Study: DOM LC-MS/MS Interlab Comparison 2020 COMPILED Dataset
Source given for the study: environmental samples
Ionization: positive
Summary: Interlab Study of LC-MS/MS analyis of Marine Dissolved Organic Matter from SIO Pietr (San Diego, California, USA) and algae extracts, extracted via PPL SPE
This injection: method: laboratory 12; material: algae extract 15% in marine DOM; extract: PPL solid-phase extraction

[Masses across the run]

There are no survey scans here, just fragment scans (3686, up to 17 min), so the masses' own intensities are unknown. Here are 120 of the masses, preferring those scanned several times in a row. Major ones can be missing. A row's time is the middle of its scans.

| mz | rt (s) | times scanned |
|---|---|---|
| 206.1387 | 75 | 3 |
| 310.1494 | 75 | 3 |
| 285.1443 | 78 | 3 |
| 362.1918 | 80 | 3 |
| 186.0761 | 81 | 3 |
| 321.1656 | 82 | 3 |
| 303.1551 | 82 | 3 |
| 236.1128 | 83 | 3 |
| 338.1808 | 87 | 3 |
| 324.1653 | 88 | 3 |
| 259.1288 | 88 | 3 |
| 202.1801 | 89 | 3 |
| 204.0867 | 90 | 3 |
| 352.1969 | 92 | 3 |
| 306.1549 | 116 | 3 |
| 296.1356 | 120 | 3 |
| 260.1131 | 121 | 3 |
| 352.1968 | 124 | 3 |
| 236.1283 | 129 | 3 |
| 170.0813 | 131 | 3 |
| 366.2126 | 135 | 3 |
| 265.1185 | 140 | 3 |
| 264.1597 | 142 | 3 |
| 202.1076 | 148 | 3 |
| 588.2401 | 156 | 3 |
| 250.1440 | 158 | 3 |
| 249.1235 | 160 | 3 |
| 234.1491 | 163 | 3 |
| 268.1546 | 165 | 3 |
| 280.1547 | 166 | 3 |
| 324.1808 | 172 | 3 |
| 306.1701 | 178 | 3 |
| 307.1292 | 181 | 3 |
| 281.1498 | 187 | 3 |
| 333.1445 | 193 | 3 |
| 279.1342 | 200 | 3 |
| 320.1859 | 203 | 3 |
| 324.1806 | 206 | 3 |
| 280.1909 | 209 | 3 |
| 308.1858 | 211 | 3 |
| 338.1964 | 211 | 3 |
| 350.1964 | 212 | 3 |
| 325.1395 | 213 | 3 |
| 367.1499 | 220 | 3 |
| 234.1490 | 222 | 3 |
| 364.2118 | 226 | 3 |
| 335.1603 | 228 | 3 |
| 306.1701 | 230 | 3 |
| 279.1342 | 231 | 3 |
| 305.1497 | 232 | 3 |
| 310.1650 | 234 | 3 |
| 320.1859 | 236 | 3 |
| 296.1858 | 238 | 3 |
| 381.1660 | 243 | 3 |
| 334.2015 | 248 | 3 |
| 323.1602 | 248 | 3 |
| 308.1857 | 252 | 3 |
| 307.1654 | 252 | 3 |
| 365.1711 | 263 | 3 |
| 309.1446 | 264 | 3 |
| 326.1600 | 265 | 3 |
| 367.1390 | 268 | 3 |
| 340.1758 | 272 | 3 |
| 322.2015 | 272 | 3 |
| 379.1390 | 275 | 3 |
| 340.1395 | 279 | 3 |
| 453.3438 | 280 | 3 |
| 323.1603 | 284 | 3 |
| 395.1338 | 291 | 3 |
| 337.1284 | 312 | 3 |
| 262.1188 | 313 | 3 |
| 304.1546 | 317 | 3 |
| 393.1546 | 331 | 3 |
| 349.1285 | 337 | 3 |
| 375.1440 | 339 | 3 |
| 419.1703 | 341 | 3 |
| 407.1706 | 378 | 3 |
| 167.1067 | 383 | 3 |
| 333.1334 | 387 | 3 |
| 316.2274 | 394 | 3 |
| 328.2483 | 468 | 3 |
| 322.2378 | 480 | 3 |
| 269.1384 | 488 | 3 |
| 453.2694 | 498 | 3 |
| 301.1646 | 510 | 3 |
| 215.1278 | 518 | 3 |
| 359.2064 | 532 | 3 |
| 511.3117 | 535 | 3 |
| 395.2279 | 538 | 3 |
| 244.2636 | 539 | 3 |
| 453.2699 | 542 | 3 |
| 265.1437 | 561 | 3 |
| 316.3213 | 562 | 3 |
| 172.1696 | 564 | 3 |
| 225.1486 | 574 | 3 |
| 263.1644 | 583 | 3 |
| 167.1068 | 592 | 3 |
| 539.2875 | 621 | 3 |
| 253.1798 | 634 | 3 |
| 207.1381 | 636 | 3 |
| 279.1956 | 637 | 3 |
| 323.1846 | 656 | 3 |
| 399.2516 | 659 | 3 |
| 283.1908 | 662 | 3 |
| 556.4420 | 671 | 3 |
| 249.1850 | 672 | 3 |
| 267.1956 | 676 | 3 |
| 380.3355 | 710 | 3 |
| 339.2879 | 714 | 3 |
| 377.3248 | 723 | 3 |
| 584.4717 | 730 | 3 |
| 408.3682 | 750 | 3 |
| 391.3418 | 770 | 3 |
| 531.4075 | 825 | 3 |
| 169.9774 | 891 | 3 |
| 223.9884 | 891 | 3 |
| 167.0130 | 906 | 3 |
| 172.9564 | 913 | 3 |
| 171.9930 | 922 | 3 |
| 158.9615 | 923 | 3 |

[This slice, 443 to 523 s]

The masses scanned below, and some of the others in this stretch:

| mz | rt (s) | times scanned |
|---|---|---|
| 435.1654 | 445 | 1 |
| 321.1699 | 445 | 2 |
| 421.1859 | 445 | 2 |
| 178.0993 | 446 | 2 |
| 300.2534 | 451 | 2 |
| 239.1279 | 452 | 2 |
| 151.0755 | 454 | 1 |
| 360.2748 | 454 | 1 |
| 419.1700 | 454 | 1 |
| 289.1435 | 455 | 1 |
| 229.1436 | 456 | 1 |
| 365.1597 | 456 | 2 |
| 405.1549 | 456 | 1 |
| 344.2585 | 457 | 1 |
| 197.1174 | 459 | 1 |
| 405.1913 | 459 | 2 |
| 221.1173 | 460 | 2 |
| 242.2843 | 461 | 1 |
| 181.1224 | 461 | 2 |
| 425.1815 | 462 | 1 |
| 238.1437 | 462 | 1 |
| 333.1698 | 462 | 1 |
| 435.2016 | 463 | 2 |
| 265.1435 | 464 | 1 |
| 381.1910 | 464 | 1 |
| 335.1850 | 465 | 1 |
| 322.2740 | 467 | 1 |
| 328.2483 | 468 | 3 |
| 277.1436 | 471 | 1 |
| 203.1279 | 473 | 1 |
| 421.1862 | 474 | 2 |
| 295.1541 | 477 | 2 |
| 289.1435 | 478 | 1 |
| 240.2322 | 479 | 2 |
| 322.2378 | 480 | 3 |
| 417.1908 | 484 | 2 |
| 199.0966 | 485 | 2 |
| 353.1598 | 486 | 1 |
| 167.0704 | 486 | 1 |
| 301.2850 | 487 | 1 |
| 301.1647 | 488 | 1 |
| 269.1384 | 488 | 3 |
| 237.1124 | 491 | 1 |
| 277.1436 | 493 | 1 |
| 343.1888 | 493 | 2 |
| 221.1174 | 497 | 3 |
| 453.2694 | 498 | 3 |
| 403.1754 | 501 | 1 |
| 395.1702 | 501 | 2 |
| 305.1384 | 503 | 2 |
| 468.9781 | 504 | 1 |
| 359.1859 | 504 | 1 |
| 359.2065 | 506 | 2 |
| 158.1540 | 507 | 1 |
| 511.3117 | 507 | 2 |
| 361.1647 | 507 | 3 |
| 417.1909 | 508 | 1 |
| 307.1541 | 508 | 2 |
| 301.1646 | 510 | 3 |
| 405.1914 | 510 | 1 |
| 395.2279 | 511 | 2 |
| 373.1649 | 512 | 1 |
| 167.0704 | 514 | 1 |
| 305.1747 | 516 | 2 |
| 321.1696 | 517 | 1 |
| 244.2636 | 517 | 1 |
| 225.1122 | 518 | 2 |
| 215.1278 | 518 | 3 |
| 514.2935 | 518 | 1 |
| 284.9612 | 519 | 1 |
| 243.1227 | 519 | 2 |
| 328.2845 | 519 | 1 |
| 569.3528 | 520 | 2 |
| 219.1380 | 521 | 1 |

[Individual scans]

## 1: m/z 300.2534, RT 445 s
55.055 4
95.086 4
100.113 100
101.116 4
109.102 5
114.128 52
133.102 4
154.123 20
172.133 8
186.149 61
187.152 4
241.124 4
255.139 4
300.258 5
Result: The ion is C17H34NO3+. Confidence 0.97.
Peak formulas, by exact mass:
- m/z 300.258 precursor
- m/z 186.149 C10H20NO2+
- m/z 172.133 C9H18NO2+
- m/z 154.123 C9H16NO+
- m/z 114.128 C7H16N+
- m/z 109.102 C8H13+
- m/z 100.113 C6H14N+
- m/z 55.055 C4H7+

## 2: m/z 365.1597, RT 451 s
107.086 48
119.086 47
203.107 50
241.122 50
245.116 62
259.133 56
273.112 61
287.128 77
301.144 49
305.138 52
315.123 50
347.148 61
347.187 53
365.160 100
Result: Likely formula C19H24O7 ([M+H]+, ion C19H25O7+). Confidence 0.86.
Peak formulas, by exact mass:
- m/z 365.160 precursor
- m/z 315.123 C18H19O5+
- m/z 305.138 C17H21O5+
- m/z 301.144 C18H21O4+
- m/z 287.128 C17H19O4+
- m/z 273.112 C16H17O4+
- m/z 259.133 C16H19O3+
- m/z 241.122 C16H17O2+
- m/z 203.107 C13H15O2+
- m/z 119.086 C9H11+
- m/z 107.086 C8H11+

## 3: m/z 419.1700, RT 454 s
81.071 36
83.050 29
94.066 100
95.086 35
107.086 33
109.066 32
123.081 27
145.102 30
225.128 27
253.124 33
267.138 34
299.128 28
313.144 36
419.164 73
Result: Low-mass fragments fit 145.102 C11H13+, 109.066 C7H9O+, 107.086 C8H11+, 95.086 C7H11+, 94.066 C6H8N+, 83.050 C5H7O+, 81.071 C6H9+.

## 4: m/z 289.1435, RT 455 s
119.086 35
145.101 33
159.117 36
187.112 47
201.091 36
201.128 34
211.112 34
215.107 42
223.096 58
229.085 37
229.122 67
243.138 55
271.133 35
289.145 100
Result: The ion is C17H21O4+. Confidence 1.00.
Peak formulas, by exact mass:
- m/z 289.145 precursor
- m/z 271.133 C17H19O3+
- m/z 243.138 C16H19O2+
- m/z 223.096 C12H15O4+
- m/z 215.107 C14H15O2+
- m/z 211.112 C15H15O+
- m/z 201.128 C14H17O+
- m/z 201.091 C13H13O2+
- m/z 187.112 C13H15O+
- m/z 159.117 C12H15+
- m/z 145.101 C11H13+
- m/z 119.086 C9H11+

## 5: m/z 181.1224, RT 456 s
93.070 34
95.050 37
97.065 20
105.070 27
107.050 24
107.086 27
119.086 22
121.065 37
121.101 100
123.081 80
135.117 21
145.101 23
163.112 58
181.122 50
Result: The ion is C11H17O2+. Confidence 1.00.
Peak formulas, by exact mass:
- m/z 181.122 precursor
- m/z 163.112 C11H15O+
- m/z 145.101 C11H13+
- m/z 135.117 C10H15+
- m/z 121.065 C8H9O+
- m/z 119.086 C9H11+
- m/z 107.086 C8H11+
- m/z 107.050 C7H7O+
- m/z 105.070 C8H9+
- m/z 97.065 C6H9O+
- m/z 95.050 C6H7O+
- m/z 93.070 C7H9+

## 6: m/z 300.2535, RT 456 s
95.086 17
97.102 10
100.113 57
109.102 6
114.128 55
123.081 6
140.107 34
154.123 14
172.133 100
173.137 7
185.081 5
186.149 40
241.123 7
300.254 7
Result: Best ion formula, uncertain: C17H34NO3+. Confidence 0.82.
Peak formulas, by exact mass:
- m/z 300.254 precursor
- m/z 186.149 C10H20NO2+
- m/z 172.133 C9H18NO2+
- m/z 154.123 C9H16NO+
- m/z 140.107 C8H14NO+
- m/z 114.128 C7H16N+
- m/z 109.102 C8H13+
- m/z 100.113 C6H14N+
- m/z 97.102 C7H13+
- m/z 95.086 C7H11+

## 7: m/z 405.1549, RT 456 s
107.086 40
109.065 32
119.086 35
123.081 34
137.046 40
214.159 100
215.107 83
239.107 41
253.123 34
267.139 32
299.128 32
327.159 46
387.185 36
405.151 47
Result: Low-mass fragments fit 137.046 C5H5N4O+, 119.086 C9H11+, 109.065 C7H9O+, 107.086 C8H11+.

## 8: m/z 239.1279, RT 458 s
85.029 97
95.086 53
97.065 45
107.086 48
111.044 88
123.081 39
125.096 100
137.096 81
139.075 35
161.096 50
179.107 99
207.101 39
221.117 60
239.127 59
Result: Likely formula C13H18O4 ([M+H]+, ion C13H19O4+). Confidence 0.96.
Peak formulas, by exact mass:
- m/z 239.127 precursor
- m/z 207.101 C12H15O3+
- m/z 179.107 C11H15O2+
- m/z 161.096 C11H13O+
- m/z 139.075 C8H11O2+
- m/z 137.096 C9H13O+
- m/z 125.096 C8H13O+
- m/z 111.044 C6H7O2+
- m/z 107.086 C8H11+
- m/z 97.065 C6H9O+
- m/z 95.086 C7H11+
- m/z 85.029 C4H5O2+

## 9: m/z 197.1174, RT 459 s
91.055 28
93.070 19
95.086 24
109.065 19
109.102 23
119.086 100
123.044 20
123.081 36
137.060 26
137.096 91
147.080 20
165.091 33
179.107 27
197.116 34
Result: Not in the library, but it fragments like Methyl jasmonate (CCC=CCC1C(=O)CCC1CC(=O)OC) offset by -28.0313 = -C2H4. Ion C11H17O3+, neutral C11H16O3. The scaffold is a hypothesis.
Peak formulas, by exact mass:
- m/z 197.116 precursor
- m/z 179.107 C11H15O2+
- m/z 165.091 C10H13O2+
- m/z 147.080 C10H11O+
- m/z 137.096 C9H13O+
- m/z 137.060 C8H9O2+
- m/z 123.044 C7H7O2+
- m/z 119.086 C9H11+
- m/z 109.102 C8H13+
- m/z 109.065 C7H9O+
- m/z 95.086 C7H11+
- m/z 93.070 C7H9+
- m/z 91.055 C7H7+

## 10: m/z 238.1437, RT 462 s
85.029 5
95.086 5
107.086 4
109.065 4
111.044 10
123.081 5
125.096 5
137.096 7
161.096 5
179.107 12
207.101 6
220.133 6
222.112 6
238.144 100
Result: The ion is C13H20NO3+. Confidence 1.00.
Peak formulas, by exact mass:
- m/z 238.144 precursor
- m/z 222.112 C12H16NO3+
- m/z 220.133 C13H18NO2+
- m/z 207.101 C12H15O3+
- m/z 179.107 C11H15O2+
- m/z 161.096 C11H13O+
- m/z 137.096 C9H13O+
- m/z 125.096 C8H13O+
- m/z 111.044 C6H7O2+
- m/z 109.065 C7H9O+
- m/z 107.086 C8H11+
- m/z 95.086 C7H11+
- m/z 85.029 C4H5O2+

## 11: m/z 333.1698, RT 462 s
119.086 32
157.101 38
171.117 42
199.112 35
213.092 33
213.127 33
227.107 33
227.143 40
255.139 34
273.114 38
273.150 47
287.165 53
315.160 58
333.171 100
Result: The ion is C19H25O5+. Confidence 1.00.
Peak formulas, by exact mass:
- m/z 333.171 precursor
- m/z 315.160 C19H23O4+
- m/z 287.165 C18H23O3+
- m/z 273.150 C17H21O3+
- m/z 255.139 C17H19O2+
- m/z 227.143 C16H19O+
- m/z 227.107 C15H15O2+
- m/z 213.127 C15H17O+
- m/z 213.092 C14H13O2+
- m/z 199.112 C14H15O+
- m/z 171.117 C13H15+
- m/z 157.101 C12H13+
- m/z 119.086 C9H11+

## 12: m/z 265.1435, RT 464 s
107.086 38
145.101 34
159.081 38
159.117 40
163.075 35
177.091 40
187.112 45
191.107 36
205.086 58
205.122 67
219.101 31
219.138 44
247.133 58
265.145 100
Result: The ion is C15H21O4+. Confidence 1.00.
Peak formulas, by exact mass:
- m/z 265.145 precursor
- m/z 219.101 C13H15O3+
- m/z 205.122 C13H17O2+
- m/z 191.107 C12H15O2+
- m/z 187.112 C13H15O+
- m/z 177.091 C11H13O2+
- m/z 163.075 C10H11O2+
- m/z 159.117 C12H15+
- m/z 159.081 C11H11O+
- m/z 145.101 C11H13+
- m/z 107.086 C8H11+

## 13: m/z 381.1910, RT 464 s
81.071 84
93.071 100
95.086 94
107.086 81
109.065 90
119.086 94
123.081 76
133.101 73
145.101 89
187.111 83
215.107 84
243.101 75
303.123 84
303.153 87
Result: Likely formula C20H28O7 ([M+H]+, ion C20H29O7+). Confidence 0.96.
Peak formulas, by exact mass:
- m/z 303.123 C17H19O5+
- m/z 215.107 C14H15O2+
- m/z 187.111 C13H15O+
- m/z 145.101 C11H13+
- m/z 119.086 C9H11+
- m/z 109.065 C7H9O+
- m/z 107.086 C8H11+
- m/z 95.086 C7H11+
- m/z 93.071 C7H9+
- m/z 81.071 C6H9+

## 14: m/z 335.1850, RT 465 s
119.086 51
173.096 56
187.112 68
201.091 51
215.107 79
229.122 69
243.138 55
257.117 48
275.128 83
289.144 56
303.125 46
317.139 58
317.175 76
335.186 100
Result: The ion is C19H27O5+. Confidence 1.00.
Peak formulas, by exact mass:
- m/z 335.186 precursor
- m/z 317.175 C19H25O4+
- m/z 289.144 C17H21O4+
- m/z 275.128 C16H19O4+
- m/z 257.117 C16H17O3+
- m/z 243.138 C16H19O2+
- m/z 215.107 C14H15O2+
- m/z 201.091 C13H13O2+
- m/z 187.112 C13H15O+
- m/z 173.096 C12H13O+
- m/z 119.086 C9H11+

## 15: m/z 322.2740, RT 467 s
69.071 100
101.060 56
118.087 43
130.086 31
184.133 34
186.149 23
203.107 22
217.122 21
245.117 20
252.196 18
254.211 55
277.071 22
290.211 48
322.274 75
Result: The ion is C20H36NO2+. Confidence 0.99.
Peak formulas, by exact mass:
- m/z 322.274 precursor
- m/z 252.196 C15H26NO2+
- m/z 186.149 C10H20NO2+
- m/z 184.133 C10H18NO2+
- m/z 130.086 C6H12NO2+
- m/z 118.087 C5H12NO2+
- m/z 101.060 C5H9O2+
- m/z 69.071 C5H9+

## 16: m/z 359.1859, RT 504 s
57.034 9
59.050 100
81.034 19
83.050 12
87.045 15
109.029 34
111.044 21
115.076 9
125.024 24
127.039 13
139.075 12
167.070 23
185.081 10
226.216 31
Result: The ion is C21H27O5+. Confidence 1.00.
Peak formulas, by exact mass:
- m/z 185.081 C9H13O4+
- m/z 167.070 C9H11O3+
- m/z 139.075 C8H11O2+
- m/z 127.039 C6H7O3+
- m/z 125.024 C6H5O3+
- m/z 115.076 C6H11O2+
- m/z 111.044 C6H7O2+
- m/z 109.029 C6H5O2+
- m/z 87.045 C4H7O2+
- m/z 83.050 C5H7O+
- m/z 81.034 C5H5O+
- m/z 59.050 C3H7O+
- m/z 57.034 C3H5O+

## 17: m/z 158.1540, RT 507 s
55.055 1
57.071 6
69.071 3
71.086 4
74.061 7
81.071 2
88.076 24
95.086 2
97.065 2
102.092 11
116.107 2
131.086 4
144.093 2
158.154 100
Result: The ion is C9H20NO+. Confidence 1.00.
Peak formulas, by exact mass:
- m/z 158.154 precursor
- m/z 116.107 C6H14NO+
- m/z 102.092 C5H12NO+
- m/z 95.086 C7H11+
- m/z 88.076 C4H10NO+
- m/z 81.071 C6H9+
- m/z 74.061 C3H8NO+
- m/z 71.086 C5H11+
- m/z 69.071 C5H9+
- m/z 57.071 C4H9+
- m/z 55.055 C4H7+

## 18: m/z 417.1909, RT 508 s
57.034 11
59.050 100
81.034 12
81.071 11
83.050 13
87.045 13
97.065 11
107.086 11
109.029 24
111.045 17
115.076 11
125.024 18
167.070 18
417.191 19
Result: The ion is C23H29O7+. Confidence 1.00.
Peak formulas, by exact mass:
- m/z 417.191 precursor
- m/z 167.070 C9H11O3+
- m/z 125.024 C6H5O3+
- m/z 115.076 C6H11O2+
- m/z 111.045 C6H7O2+
- m/z 109.029 C6H5O2+
- m/z 107.086 C8H11+
- m/z 97.065 C6H9O+
- m/z 87.045 C4H7O2+
- m/z 83.050 C5H7O+
- m/z 81.071 C6H9+
- m/z 81.034 C5H5O+
- m/z 59.050 C3H7O+
- m/z 57.034 C3H5O+

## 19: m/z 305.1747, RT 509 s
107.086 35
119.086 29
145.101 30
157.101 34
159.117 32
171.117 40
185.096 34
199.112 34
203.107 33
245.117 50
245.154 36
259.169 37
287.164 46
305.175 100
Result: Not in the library, but it fragments like parthenolide (C=C1C(=O)OC2C1CCC(C)=CCCC1(C)OC21) offset by +56.0262 = +C3H4O. Ion C18H25O4+, neutral C18H24O4. The scaffold is a hypothesis.
Peak formulas, by exact mass:
- m/z 305.175 precursor
- m/z 287.164 C18H23O3+
- m/z 259.169 C17H23O2+
- m/z 245.154 C16H21O2+
- m/z 245.117 C15H17O3+
- m/z 203.107 C13H15O2+
- m/z 199.112 C14H15O+
- m/z 185.096 C13H13O+
- m/z 171.117 C13H15+
- m/z 159.117 C12H15+
- m/z 157.101 C12H13+
- m/z 145.101 C11H13+
- m/z 119.086 C9H11+
- m/z 107.086 C8H11+

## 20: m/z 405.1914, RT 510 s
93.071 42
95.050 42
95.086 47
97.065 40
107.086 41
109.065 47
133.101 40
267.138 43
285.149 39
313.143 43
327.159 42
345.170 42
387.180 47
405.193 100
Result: Likely formula C22H28O7 ([M+H]+, ion C22H29O7+). Confidence 0.71.
Peak formulas, by exact mass:
- m/z 405.193 precursor
- m/z 387.180 C22H27O6+
- m/z 345.170 C20H25O5+
- m/z 327.159 C20H23O4+
- m/z 313.143 C19H21O4+
- m/z 285.149 C18H21O3+
- m/z 267.138 C18H19O2+
- m/z 109.065 C7H9O+
- m/z 107.086 C8H11+
- m/z 97.065 C6H9O+
- m/z 95.086 C7H11+
- m/z 95.050 C6H7O+
- m/z 93.071 C7H9+

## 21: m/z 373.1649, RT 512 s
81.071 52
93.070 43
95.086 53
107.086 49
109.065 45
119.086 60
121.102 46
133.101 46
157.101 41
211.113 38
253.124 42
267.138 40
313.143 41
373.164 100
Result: The ion is C21H25O6+. Confidence 1.00.
Peak formulas, by exact mass:
- m/z 373.164 precursor
- m/z 267.138 C18H19O2+
- m/z 253.124 C17H17O2+
- m/z 211.113 C15H15O+
- m/z 157.101 C12H13+
- m/z 119.086 C9H11+
- m/z 109.065 C7H9O+
- m/z 107.086 C8H11+
- m/z 95.086 C7H11+
- m/z 93.070 C7H9+
- m/z 81.071 C6H9+

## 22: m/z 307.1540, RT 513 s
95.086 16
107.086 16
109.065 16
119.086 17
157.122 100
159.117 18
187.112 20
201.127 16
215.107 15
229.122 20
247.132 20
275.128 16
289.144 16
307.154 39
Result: Likely formula C17H22O5 ([M+H]+, ion C17H23O5+). Confidence 0.76.
Peak formulas, by exact mass:
- m/z 307.154 precursor
- m/z 289.144 C17H21O4+
- m/z 275.128 C16H19O4+
- m/z 229.122 C15H17O2+
- m/z 215.107 C14H15O2+
- m/z 201.127 C14H17O+
- m/z 187.112 C13H15O+
- m/z 159.117 C12H15+
- m/z 157.122 C9H17O2+
- m/z 119.086 C9H11+
- m/z 109.065 C7H9O+
- m/z 107.086 C8H11+
- m/z 95.086 C7H11+

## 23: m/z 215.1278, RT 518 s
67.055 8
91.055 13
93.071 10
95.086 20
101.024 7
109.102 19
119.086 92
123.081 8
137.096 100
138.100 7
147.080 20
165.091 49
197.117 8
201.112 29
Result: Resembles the [M+H]+ spectrum of 10-Methoxy-10-oxodecanoic acid (COC(=O)CCCCCCCCC(=O)O, m/z 217.1434); the precursor differs by -H2. So [M+H]+ of C11H18O4. Treat the relationship as a lead only.
Peak formulas, by exact mass:
- m/z 201.112 C10H17O4+
- m/z 165.091 C10H13O2+
- m/z 147.080 C10H11O+
- m/z 137.096 C9H13O+
- m/z 119.086 C9H11+
- m/z 109.102 C8H13+
- m/z 95.086 C7H11+
- m/z 93.071 C7H9+
- m/z 91.055 C7H7+
- m/z 67.055 C5H7+

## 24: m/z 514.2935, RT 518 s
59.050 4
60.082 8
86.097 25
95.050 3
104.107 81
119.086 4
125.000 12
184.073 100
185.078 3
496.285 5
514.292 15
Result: Level 3: LPC 18:5 | C26H44NO7P | [M+H]+. Double-bond position and branching are not determined.
Peak formulas, by exact mass:
- m/z 514.292 precursor
- m/z 496.285 C26H43NO6P+
- m/z 184.073 C5H15NO4P+
- m/z 125.000 C2H6O4P+
- m/z 104.107 C5H14NO+
- m/z 86.097 C5H12N+
- m/z 60.082 C3H10N+

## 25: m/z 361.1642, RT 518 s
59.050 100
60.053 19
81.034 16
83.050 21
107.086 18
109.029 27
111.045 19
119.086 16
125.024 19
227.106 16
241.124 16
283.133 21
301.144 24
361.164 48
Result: Likely formula C20H24O6 ([M+H]+, ion C20H25O6+). Confidence 0.91.
Peak formulas, by exact mass:
- m/z 361.164 precursor
- m/z 301.144 C18H21O4+
- m/z 283.133 C18H19O3+
- m/z 241.124 C16H17O2+
- m/z 125.024 C6H5O3+
- m/z 119.086 C9H11+
- m/z 111.045 C6H7O2+
- m/z 109.029 C6H5O2+
- m/z 107.086 C8H11+
- m/z 83.050 C5H7O+
- m/z 81.034 C5H5O+
- m/z 59.050 C3H7O+

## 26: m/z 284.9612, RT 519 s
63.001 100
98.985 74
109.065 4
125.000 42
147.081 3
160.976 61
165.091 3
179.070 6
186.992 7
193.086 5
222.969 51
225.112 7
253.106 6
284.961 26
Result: Likely formula C6H12Cl3O4P ([M+H]+, ion C6H13Cl3O4P+). Confidence 0.98. Likely class: Organic phosphoric acids and derivatives.
Ranked candidates for C6H12Cl3O4P [M+H]+:
- Tris(2-chloroethyl) phosphate, O=P(OCCCl)(OCCCl)OCCCl 0.36
- other 0.64
Peak formulas, by exact mass:
- m/z 284.961 precursor
- m/z 222.969 C4H10Cl2O4P+

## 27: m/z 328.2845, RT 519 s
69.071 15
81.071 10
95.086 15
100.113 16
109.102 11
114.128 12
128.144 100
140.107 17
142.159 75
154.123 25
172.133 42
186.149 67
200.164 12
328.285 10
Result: The ion is C19H38NO3+. Confidence 0.99.
Peak formulas, by exact mass:
- m/z 328.285 precursor
- m/z 200.164 C11H22NO2+
- m/z 186.149 C10H20NO2+
- m/z 172.133 C9H18NO2+
- m/z 154.123 C9H16NO+
- m/z 142.159 C9H20N+
- m/z 140.107 C8H14NO+
- m/z 128.144 C8H18N+
- m/z 114.128 C7H16N+
- m/z 109.102 C8H13+
- m/z 100.113 C6H14N+
- m/z 95.086 C7H11+
- m/z 81.071 C6H9+
- m/z 69.071 C5H9+

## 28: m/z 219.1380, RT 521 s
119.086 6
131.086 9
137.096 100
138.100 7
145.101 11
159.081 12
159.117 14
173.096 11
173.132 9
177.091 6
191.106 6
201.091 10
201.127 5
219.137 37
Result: The ion is C14H19O2+. Confidence 1.00.
Peak formulas, by exact mass:
- m/z 219.137 precursor
- m/z 201.127 C14H17O+
- m/z 191.106 C12H15O2+
- m/z 177.091 C11H13O2+
- m/z 173.132 C13H17+
- m/z 173.096 C12H13O+
- m/z 159.117 C12H15+
- m/z 159.081 C11H11O+
- m/z 145.101 C11H13+
- m/z 137.096 C9H13O+
- m/z 131.086 C10H11+
- m/z 119.086 C9H11+

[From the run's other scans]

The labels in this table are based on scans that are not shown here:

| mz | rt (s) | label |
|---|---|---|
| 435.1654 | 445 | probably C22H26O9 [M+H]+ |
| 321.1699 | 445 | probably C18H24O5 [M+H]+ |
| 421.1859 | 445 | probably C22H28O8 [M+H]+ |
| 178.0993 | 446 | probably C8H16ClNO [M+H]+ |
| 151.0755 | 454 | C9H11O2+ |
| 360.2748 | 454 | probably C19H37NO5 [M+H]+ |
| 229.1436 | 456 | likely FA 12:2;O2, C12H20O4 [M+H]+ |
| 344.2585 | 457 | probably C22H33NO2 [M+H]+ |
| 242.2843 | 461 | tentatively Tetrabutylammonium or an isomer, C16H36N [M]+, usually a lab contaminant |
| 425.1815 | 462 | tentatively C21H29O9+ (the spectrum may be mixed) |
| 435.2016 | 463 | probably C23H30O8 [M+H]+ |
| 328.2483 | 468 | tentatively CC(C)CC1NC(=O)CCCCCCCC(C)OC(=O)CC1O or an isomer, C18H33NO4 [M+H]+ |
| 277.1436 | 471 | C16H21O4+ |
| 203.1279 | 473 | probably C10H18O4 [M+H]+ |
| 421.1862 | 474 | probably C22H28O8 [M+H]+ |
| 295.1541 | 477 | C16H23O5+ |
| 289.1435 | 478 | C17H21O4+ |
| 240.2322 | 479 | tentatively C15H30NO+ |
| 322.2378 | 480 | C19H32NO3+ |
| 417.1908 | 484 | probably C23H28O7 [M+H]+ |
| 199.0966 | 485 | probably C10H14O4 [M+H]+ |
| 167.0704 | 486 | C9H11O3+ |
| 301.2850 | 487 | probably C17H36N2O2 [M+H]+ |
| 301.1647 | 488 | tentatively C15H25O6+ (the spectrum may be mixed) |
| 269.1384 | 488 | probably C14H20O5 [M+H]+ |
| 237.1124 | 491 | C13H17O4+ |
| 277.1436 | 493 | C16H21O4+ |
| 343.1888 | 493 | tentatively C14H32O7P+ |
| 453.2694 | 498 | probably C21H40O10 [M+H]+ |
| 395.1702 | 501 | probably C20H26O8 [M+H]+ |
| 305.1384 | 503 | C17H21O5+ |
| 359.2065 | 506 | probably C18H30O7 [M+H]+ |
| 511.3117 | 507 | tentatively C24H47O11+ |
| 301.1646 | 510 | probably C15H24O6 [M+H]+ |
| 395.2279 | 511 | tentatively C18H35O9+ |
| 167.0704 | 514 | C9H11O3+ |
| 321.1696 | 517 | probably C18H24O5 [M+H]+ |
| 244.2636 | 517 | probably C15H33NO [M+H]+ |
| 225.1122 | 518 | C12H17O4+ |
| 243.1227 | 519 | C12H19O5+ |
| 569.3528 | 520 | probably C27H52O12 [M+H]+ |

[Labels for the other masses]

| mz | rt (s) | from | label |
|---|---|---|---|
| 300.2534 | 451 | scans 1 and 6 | C17H34NO3+ |
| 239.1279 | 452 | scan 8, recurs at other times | probably C13H18O4 [M+H]+ (perhaps background, or a peak's tail) |
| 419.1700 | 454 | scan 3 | unlabelled |
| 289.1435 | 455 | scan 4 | C17H21O4+ |
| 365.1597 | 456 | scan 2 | probably C19H24O7 [M+H]+ |
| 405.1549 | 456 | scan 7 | unlabelled |
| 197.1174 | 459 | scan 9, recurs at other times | C11H17O3+ (perhaps background, or a peak's tail) |
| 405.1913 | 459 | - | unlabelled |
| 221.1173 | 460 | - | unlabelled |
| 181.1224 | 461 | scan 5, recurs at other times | C11H17O2+ (perhaps background, or a peak's tail) |
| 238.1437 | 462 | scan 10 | C13H20NO3+ |
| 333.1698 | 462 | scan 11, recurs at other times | C19H25O5+ (perhaps background, or a peak's tail) |
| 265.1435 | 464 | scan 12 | C15H21O4+ |
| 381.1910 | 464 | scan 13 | probably C20H28O7 [M+H]+ |
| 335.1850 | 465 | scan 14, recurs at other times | C19H27O5+ (perhaps background, or a peak's tail) |
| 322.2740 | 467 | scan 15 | C20H36NO2+ |
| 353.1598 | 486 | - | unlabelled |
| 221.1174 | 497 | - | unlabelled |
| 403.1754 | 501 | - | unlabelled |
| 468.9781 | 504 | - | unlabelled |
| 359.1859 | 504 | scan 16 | C21H27O5+ |
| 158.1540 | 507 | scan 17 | C9H20NO+ |
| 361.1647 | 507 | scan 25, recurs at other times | probably C20H24O6 [M+H]+ (perhaps background, or a peak's tail) |
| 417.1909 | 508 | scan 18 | C23H29O7+ |
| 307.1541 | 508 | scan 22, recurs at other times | probably C17H22O5 [M+H]+ (perhaps background, or a peak's tail) |
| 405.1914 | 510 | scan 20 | probably C22H28O7 [M+H]+ |
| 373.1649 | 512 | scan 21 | C21H25O6+ |
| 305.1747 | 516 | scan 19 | C18H25O4+ |
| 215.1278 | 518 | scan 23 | probably C11H18O4 [M+H]+ |
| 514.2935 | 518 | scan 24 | LPC 18:5, C26H44NO7P [M+H]+ |
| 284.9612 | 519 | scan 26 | probably C6H12Cl3O4P [M+H]+ |
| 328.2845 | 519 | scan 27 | C19H38NO3+ |
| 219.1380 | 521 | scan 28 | C14H19O2+ |